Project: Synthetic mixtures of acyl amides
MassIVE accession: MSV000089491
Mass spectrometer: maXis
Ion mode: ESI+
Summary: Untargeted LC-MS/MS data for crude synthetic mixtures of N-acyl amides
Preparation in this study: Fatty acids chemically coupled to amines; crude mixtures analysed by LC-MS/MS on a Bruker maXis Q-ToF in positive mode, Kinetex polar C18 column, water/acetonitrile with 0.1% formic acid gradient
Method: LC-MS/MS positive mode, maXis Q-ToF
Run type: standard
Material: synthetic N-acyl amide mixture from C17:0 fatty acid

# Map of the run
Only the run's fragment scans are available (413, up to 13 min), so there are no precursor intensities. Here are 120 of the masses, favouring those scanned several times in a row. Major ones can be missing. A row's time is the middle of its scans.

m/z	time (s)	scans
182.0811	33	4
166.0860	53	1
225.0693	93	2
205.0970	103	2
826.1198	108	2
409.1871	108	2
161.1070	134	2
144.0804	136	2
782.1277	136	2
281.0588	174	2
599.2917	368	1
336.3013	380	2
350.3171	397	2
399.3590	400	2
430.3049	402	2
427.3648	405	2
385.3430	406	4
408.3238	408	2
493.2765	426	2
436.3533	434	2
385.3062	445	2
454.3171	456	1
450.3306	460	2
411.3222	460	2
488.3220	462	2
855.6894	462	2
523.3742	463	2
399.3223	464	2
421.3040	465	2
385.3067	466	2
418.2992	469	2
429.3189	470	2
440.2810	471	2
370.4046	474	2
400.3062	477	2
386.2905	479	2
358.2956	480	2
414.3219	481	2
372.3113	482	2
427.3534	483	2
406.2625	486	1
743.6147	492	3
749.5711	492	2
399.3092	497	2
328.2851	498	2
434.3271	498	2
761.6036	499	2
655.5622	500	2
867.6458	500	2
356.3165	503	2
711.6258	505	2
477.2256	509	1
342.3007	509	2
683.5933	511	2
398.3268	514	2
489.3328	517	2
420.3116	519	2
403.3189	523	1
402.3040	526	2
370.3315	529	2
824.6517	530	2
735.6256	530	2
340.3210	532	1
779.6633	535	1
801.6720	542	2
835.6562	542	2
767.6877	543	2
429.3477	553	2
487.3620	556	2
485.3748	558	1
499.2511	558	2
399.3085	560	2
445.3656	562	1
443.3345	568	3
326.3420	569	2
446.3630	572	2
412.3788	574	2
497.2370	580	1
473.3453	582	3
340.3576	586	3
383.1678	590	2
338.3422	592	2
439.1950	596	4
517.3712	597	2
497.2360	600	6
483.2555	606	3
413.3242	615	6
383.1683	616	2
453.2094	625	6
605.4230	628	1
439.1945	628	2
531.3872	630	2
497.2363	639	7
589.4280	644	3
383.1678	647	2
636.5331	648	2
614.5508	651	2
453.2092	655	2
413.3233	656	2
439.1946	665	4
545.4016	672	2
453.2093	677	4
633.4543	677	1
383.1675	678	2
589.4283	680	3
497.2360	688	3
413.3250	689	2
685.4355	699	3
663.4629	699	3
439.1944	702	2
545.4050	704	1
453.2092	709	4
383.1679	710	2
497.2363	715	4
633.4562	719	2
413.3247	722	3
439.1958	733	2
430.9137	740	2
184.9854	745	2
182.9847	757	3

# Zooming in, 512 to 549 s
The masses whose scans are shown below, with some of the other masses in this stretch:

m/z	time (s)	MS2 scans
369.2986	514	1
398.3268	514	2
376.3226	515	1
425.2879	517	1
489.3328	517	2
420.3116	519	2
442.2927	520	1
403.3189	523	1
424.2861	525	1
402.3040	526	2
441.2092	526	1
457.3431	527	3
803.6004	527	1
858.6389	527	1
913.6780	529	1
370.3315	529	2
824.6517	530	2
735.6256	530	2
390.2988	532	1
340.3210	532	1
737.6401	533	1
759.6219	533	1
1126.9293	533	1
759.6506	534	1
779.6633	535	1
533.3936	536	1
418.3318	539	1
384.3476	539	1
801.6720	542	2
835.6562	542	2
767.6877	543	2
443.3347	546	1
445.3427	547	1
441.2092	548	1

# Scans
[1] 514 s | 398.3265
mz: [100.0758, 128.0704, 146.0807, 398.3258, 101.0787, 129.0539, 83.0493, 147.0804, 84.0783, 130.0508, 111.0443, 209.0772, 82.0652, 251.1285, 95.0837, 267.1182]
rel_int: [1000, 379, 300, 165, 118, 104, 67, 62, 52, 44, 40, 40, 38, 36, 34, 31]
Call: Composition C23H44NO4+; not identified further. Confidence 0.96.
Annotated peaks:
  83.0493 = C5H7O+
  100.0758 = C5H10NO+
  111.0443 = C6H7O2+
  128.0704 = C6H10NO2+
  129.0539 = C6H9O3+
  146.0807 = C6H12NO3+
  147.0804 = C10H11O+
  398.3258 = C23H44NO4+ precursor

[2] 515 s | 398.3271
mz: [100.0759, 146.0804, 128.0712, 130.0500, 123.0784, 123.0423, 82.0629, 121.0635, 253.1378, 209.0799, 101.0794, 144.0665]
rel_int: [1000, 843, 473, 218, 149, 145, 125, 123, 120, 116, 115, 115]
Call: Composition C23H44NO4+; not identified further. Confidence 0.92. Likely class: Carboxylic acids and derivatives. A better scan would help confirm this.
Annotated peaks:
  100.0759 = C5H10NO+
  128.0712 = C6H10NO2+
  130.0500 = C5H8NO3+
  146.0804 = C6H12NO3+

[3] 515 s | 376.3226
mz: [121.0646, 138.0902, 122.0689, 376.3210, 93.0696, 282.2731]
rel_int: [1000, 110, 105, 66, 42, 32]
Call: Low-mass fragments fit 121.0646 C8H9O+. Ranked ion formulas (unconfirmed): C24H42NO2+, score 0.17. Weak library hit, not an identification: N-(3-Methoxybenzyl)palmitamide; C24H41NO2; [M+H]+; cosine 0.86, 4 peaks.

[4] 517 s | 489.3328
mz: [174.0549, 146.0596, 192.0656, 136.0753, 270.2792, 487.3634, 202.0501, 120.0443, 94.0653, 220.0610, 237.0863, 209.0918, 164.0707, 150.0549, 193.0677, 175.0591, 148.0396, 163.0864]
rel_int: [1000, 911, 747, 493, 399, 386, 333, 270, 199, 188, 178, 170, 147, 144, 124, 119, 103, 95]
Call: Ion formula probably C28H45N2O5+. Confidence 0.55.
Annotated peaks:
  94.0653 = C6H8N+
  120.0443 = C7H6NO+
  136.0753 = C8H10NO+
  146.0596 = C9H8NO+
  148.0396 = C8H6NO2+
  150.0549 = C8H8NO2+
  163.0864 = C9H11N2O+
  164.0707 = C9H10NO2+
  174.0549 = C10H8NO2+
  192.0656 = C10H10NO3+
  202.0501 = C11H8NO3+
  209.0918 = C10H13N2O3+
  237.0863 = C11H13N2O4+
  270.2792 = C17H36NO+

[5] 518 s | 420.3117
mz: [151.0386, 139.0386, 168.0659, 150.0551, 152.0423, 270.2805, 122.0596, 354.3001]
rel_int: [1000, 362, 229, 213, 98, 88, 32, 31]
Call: Ranked ion formulas (unconfirmed): C25H42NO4+, score 0.80. Top candidate: [M+H]+ of C25H41NO4. If C25H42NO4+: assigned product ions: 168.0659 C8H10NO3+, 151.0386 C8H7O3+, 150.0551 C8H8NO2+, 139.0386 C7H7O3+.

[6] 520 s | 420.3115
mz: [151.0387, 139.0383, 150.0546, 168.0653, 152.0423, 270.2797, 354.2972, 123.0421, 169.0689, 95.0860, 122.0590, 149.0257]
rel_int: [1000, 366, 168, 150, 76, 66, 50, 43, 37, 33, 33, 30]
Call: Ranked ion formulas (unconfirmed): C25H42NO4+, score 0.62. Top candidate: [M+H]+ of C25H41NO4. If C25H42NO4+: assigned ions: 168.0653 C8H10NO3+, 151.0387 C8H7O3+, 150.0546 C8H8NO2+, 139.0383 C7H7O3+.

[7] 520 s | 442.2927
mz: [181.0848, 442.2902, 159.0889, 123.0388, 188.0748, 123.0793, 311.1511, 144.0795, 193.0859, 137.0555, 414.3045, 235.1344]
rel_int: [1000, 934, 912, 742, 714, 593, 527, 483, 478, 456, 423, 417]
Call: Ion formula probably C25H41NNaO4+. Confidence 0.56.
Annotated peaks:
  123.0793 = C8H11O+
  144.0795 = C10H10N+
  181.0848 = C10H13O3+
  193.0859 = C11H13O3+
  235.1344 = C17H17N+•
  442.2902 = C25H41NNaO4+ precursor
Possible structures for C25H41NO4 [M+Na]+ (probability):
  6% Tyr-C16:0, CCCCCCCCCCCCCCCC(=O)NC(Cc1ccc(O)cc1)C(=O)O
  6% CCCCCCCCCCCCCCCC(=O)NC(Cc1ccccc1O)C(=O)O (in silico)
  88% something else

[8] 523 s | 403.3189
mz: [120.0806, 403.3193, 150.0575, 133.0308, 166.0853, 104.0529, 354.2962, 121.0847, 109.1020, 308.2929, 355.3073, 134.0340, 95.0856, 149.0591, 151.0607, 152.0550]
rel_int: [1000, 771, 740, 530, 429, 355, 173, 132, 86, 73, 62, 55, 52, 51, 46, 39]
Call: Low-mass fragments fit 120.0806 C8H10N+, 95.0856 C7H11+.

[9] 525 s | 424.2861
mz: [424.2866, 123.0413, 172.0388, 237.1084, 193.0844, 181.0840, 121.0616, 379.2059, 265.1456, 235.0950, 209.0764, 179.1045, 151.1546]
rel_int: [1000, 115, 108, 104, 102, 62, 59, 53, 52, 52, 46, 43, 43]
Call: Composition C22H43NNaO3S+; not identified further. Another ion of the same compound would help confirm this.

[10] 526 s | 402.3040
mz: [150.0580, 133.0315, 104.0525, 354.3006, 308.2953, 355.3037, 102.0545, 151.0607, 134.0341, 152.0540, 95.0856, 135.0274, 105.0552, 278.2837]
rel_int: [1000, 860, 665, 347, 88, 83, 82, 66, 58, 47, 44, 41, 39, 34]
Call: Composition C22H44NO3S+; not identified further. Confidence 1.00. Likely class: Carboxylic acids and derivatives.
Annotated peaks:
  95.0856 = C7H11+
  102.0545 = C4H8NO2+
  104.0525 = C4H10NS+
  133.0315 = C5H9O2S+
  150.0580 = C5H12NO2S+
  308.2953 = C20H38NO+
  354.3006 = C21H40NO3+

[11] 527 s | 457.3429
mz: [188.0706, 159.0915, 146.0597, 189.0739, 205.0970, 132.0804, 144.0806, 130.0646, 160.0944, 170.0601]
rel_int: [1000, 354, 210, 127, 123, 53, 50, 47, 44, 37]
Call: Level 2: C28H44N2O3 | [M+H]+ | CCCCCCCCCCCCCCCCC(=O)NC(Cc1c[nH]c2ccccc12)C(=O)O Chain isomers are possible.
Annotated peaks:
  130.0646 = C9H8N+
  132.0804 = C9H10N+
  144.0806 = C10H10N+
  146.0597 = C9H8NO+
  159.0915 = C10H11N2+
  170.0601 = C11H8NO+
  188.0706 = C11H10NO2+
  205.0970 = C11H13N2O2+

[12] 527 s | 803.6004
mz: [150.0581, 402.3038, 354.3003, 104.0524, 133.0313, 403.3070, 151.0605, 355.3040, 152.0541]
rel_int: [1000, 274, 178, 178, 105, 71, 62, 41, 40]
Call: Ion C44H87N2O6S2+, likely [2M+H]+ of C22H43NO3S; structure open. Confidence 0.81. Likely class: Carboxylic acids and derivatives. Another ion of the same compound would help confirm this.
Annotated peaks:
  104.0524 = C4H10NS+
  133.0313 = C5H9O2S+
  150.0581 = C5H12NO2S+
  354.3003 = C21H40NO3+
  402.3038 = C22H44NO3S+

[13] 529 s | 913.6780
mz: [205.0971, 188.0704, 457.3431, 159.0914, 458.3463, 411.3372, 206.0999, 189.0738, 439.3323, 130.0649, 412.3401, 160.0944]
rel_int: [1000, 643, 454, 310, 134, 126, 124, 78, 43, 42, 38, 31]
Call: Ion C56H89N4O6+, likely [2M+H]+ of C28H44N2O3; structure open. Another ion of the same compound would help confirm this. Confidence 0.81.
Annotated peaks:
  130.0649 = C9H8N+
  159.0914 = C10H11N2+
  188.0704 = C11H10NO2+
  205.0971 = C11H13N2O2+
  411.3372 = C27H43N2O+
  439.3323 = C28H43N2O2+
  457.3431 = C28H45N2O3+

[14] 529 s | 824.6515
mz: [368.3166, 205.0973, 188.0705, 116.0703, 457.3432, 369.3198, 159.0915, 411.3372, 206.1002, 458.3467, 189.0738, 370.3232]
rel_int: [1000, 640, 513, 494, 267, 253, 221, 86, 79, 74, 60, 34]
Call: [2M+NH4]+ of C25H41NO3; a weak lead is Phe-C16:0, CCCCCCCCCCCCCCCC(=O)NC(Cc1ccccc1)C(=O)O or something close to it. Another ion of the same compound would help confirm this. Confidence 0.64.
Annotated peaks:
  116.0703 = C5H10NO2+
  159.0915 = C10H11N2+
  188.0705 = C11H10NO2+
  205.0973 = C11H13N2O2+
  368.3166 = C22H42NO3+
  411.3372 = C27H43N2O+
  457.3432 = C28H45N2O3+

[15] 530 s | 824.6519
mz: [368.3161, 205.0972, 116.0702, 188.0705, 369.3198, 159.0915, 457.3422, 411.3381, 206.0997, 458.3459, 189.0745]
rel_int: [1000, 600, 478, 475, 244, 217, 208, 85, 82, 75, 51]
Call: [2M+NH4]+ of C25H41NO3; a weak lead is Phe-C16:0, CCCCCCCCCCCCCCCC(=O)NC(Cc1ccccc1)C(=O)O or something close to it. Another ion of the same compound would help confirm this. Confidence 0.53.
Annotated peaks:
  116.0702 = C5H10NO2+
  159.0915 = C10H11N2+
  188.0705 = C11H10NO2+
  205.0972 = C11H13N2O2+
  368.3161 = C22H42NO3+
  457.3422 = C28H45N2O3+

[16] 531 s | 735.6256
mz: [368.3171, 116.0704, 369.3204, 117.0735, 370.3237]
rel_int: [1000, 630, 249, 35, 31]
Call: Composition C44H83N2O6+; not identified further. Confidence 0.99. Likely class: Carboxylic acids and derivatives.
Annotated peaks:
  116.0704 = C5H10NO2+
  368.3171 = C25H40N2+•

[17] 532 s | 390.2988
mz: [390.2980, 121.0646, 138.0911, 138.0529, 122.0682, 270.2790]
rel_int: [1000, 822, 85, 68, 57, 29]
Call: Composition C24H40NO3+; not identified further. Confidence 1.00.
Annotated peaks:
  121.0646 = C8H9O+
  138.0911 = C8H12NO+
  390.2980 = C24H40NO3+ precursor

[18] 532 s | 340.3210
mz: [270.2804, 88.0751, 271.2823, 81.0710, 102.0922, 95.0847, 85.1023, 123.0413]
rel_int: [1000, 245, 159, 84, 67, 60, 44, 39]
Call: Composition C21H42NO2+; not identified further.

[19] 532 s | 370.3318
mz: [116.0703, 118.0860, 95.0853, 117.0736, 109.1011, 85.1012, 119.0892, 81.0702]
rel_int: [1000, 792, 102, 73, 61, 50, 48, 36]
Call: [M+H]+ of Val-C17:0 (C22H43NO3); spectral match. CCCCCCCCCCCCCCCCC(=O)NC(C(=O)O)C(C)C Chain isomers are possible.
Annotated peaks:
  81.0702 = C6H9+
  85.1012 = C6H13+
  95.0853 = C7H11+
  109.1011 = C8H13+
  116.0703 = C5H10NO2+
  118.0860 = C5H12NO2+

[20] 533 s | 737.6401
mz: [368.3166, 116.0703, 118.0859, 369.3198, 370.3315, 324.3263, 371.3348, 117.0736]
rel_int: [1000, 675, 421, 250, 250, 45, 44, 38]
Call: Low-mass fragments fit 118.0859 C5H12NO2+, 116.0703 C5H10NO2+.

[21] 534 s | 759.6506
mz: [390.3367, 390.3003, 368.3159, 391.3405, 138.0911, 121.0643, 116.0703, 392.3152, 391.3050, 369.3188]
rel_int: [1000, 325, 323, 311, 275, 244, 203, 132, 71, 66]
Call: Low-mass fragments fit 138.0911 C8H12NO+, 121.0643 C8H9O+, 116.0703 C5H10NO2+.

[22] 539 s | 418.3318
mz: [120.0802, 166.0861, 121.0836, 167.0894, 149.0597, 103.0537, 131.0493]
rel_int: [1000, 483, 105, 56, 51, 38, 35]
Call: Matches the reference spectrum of Phe-C17:0. Formula C26H43NO3, ion [M+H]+, structure CCCCCCCCCCCCCCCCC(=O)NC(Cc1ccccc1)C(=O)O. Chain isomers are possible.
Annotated peaks:
  103.0537 = C8H7+
  120.0802 = C8H10N+
  131.0493 = C9H7O+
  149.0597 = C9H9O2+
  166.0861 = C9H12NO2+

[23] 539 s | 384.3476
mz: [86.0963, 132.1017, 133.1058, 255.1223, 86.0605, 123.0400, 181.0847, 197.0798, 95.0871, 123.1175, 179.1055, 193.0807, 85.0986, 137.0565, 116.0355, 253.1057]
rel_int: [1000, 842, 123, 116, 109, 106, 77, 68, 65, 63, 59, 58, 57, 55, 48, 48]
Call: Ion C23H46NO3+, likely [M+H]+ of C23H45NO3; structure open. Confidence 0.93. Likely class: Fatty Acyls. A better scan would help confirm this.
Annotated peaks:
  86.0605 = C4H8NO+
  86.0963 = C5H12N+
  123.1175 = C9H15+
  132.1017 = C6H14NO2+
  179.1055 = C11H15O2+

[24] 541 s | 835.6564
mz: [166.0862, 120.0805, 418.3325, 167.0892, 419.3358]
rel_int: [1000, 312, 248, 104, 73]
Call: Appears at about the same time as scan 22, and the two masses fit one molecule, C26H43NO3, as [M+H]+ there and [2M+H]+ here. So this ion is probably C52H87N2O6+.
Annotated peaks:
  120.0805 = C8H10N+
  166.0862 = C9H12NO2+
  418.3325 = C29H42N2+•
Possible structures for C26H43NO3 [2M+H]+ (probability):
  13% Phe-C17:0, CCCCCCCCCCCCCCCCC(=O)NC(Cc1ccccc1)C(=O)O (in silico)
  87% something else

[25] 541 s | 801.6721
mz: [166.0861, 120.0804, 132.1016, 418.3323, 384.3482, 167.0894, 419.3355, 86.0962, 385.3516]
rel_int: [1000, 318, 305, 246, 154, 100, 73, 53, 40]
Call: Low-mass fragments fit 166.0861 C9H12NO2+, 132.1016 C6H14NO2+, 120.0804 C8H10N+, 86.0962 C5H12N+.

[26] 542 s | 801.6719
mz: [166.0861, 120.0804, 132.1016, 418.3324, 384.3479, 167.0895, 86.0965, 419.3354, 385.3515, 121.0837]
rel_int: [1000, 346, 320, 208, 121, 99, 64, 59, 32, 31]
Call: Low-mass fragments fit 166.0861 C9H12NO2+, 132.1016 C6H14NO2+, 120.0804 C8H10N+, 86.0965 C5H12N+.

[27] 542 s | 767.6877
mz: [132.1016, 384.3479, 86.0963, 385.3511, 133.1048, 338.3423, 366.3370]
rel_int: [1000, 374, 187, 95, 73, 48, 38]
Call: Elutes with scan 23, and the two masses fit one molecule, C23H45NO3, as [M+H]+ there and [2M+H]+ here. The ion is then C46H91N2O6+.
Annotated peaks:
  86.0963 = C5H12N+
  132.1016 = C6H14NO2+
  338.3423 = C22H44NO+
  384.3479 = C23H46NO3+
Possible structures for C23H45NO3 [2M+H]+ (probability):
  17% 2-(heptadecanoylamino)-4-methylpentanoic acid, CCCCCCCCCCCCCCCCC(=O)NC(CC(C)C)C(=O)O (in silico)
  83% something else

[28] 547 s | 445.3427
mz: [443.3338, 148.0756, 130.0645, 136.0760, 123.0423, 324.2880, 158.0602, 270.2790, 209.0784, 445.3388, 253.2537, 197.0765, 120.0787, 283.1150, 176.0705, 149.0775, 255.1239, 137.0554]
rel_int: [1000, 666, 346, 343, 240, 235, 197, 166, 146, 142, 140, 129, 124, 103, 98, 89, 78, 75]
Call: Low-mass fragments fit 136.0760 C8H10NO+, 130.0645 C9H8N+.

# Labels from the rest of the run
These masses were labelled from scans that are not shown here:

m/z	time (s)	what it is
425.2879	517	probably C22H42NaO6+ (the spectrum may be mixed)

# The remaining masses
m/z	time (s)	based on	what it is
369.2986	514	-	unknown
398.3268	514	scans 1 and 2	C23H44NO4+
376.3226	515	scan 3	unknown
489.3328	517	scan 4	tentatively C28H45N2O5+
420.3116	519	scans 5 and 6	unknown
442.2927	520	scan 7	tentatively C25H41NNaO4+
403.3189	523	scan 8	unknown
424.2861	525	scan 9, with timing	probably [M+Na]+ of the molecule that gives 803.6004 (C22H43NO3S)
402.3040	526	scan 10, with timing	probably [M+H]+ of the molecule that gives 803.6004 (C22H43NO3S)
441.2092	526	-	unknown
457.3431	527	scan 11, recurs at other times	putatively CCCCCCCCCCCCCCCCC(=O)NC(Cc1c[nH]c2ccccc12)C(=O)O or an isomer, C28H44N2O3 [M+H]+ (perhaps background, or a peak's tail)
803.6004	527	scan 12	probably C22H43NO3S [2M+H]+
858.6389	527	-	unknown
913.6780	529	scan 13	probably C28H44N2O3 [2M+H]+
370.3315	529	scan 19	putatively Val-C17:0 or an isomer, C22H43NO3 [M+H]+
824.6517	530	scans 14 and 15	tentatively Phe-C16:0 or an isomer, C25H41NO3 [2M+NH4]+
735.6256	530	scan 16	C44H83N2O6+
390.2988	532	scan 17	C24H40NO3+
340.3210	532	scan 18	probably C21H42NO2+
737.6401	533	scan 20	unknown
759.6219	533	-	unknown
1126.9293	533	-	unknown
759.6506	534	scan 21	unknown
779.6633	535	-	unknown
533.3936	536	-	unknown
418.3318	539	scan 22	putatively Phe-C17:0 or an isomer, C26H43NO3 [M+H]+
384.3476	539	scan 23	probably C23H45NO3 [M+H]+
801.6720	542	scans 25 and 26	unknown
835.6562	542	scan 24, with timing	probably [2M+H]+ of the molecule that gives 418.3318 (putatively Phe-C17:0 or an isomer)
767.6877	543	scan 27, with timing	probably [2M+H]+ of the molecule that gives 384.3476 (C23H45NO3)
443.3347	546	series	likely an ethoxylated polymer, in a series with steps of C2H4O
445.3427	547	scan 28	unknown
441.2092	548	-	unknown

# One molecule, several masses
- At 527 s, 3 masses probably come from one molecule, C22H43NO3S: 803.6004 [2M+H]+, 402.3040 [M+H]+ and 424.2861 [M+Na]+.
- At 539 s, 2 masses probably come from one molecule, putatively Phe-C17:0 or an isomer (C26H43NO3): 418.3318 [M+H]+ and 835.6562 [2M+H]+.
- At 539 s, 2 masses probably come from one molecule, C23H45NO3: 384.3476 [M+H]+ and 767.6877 [2M+H]+.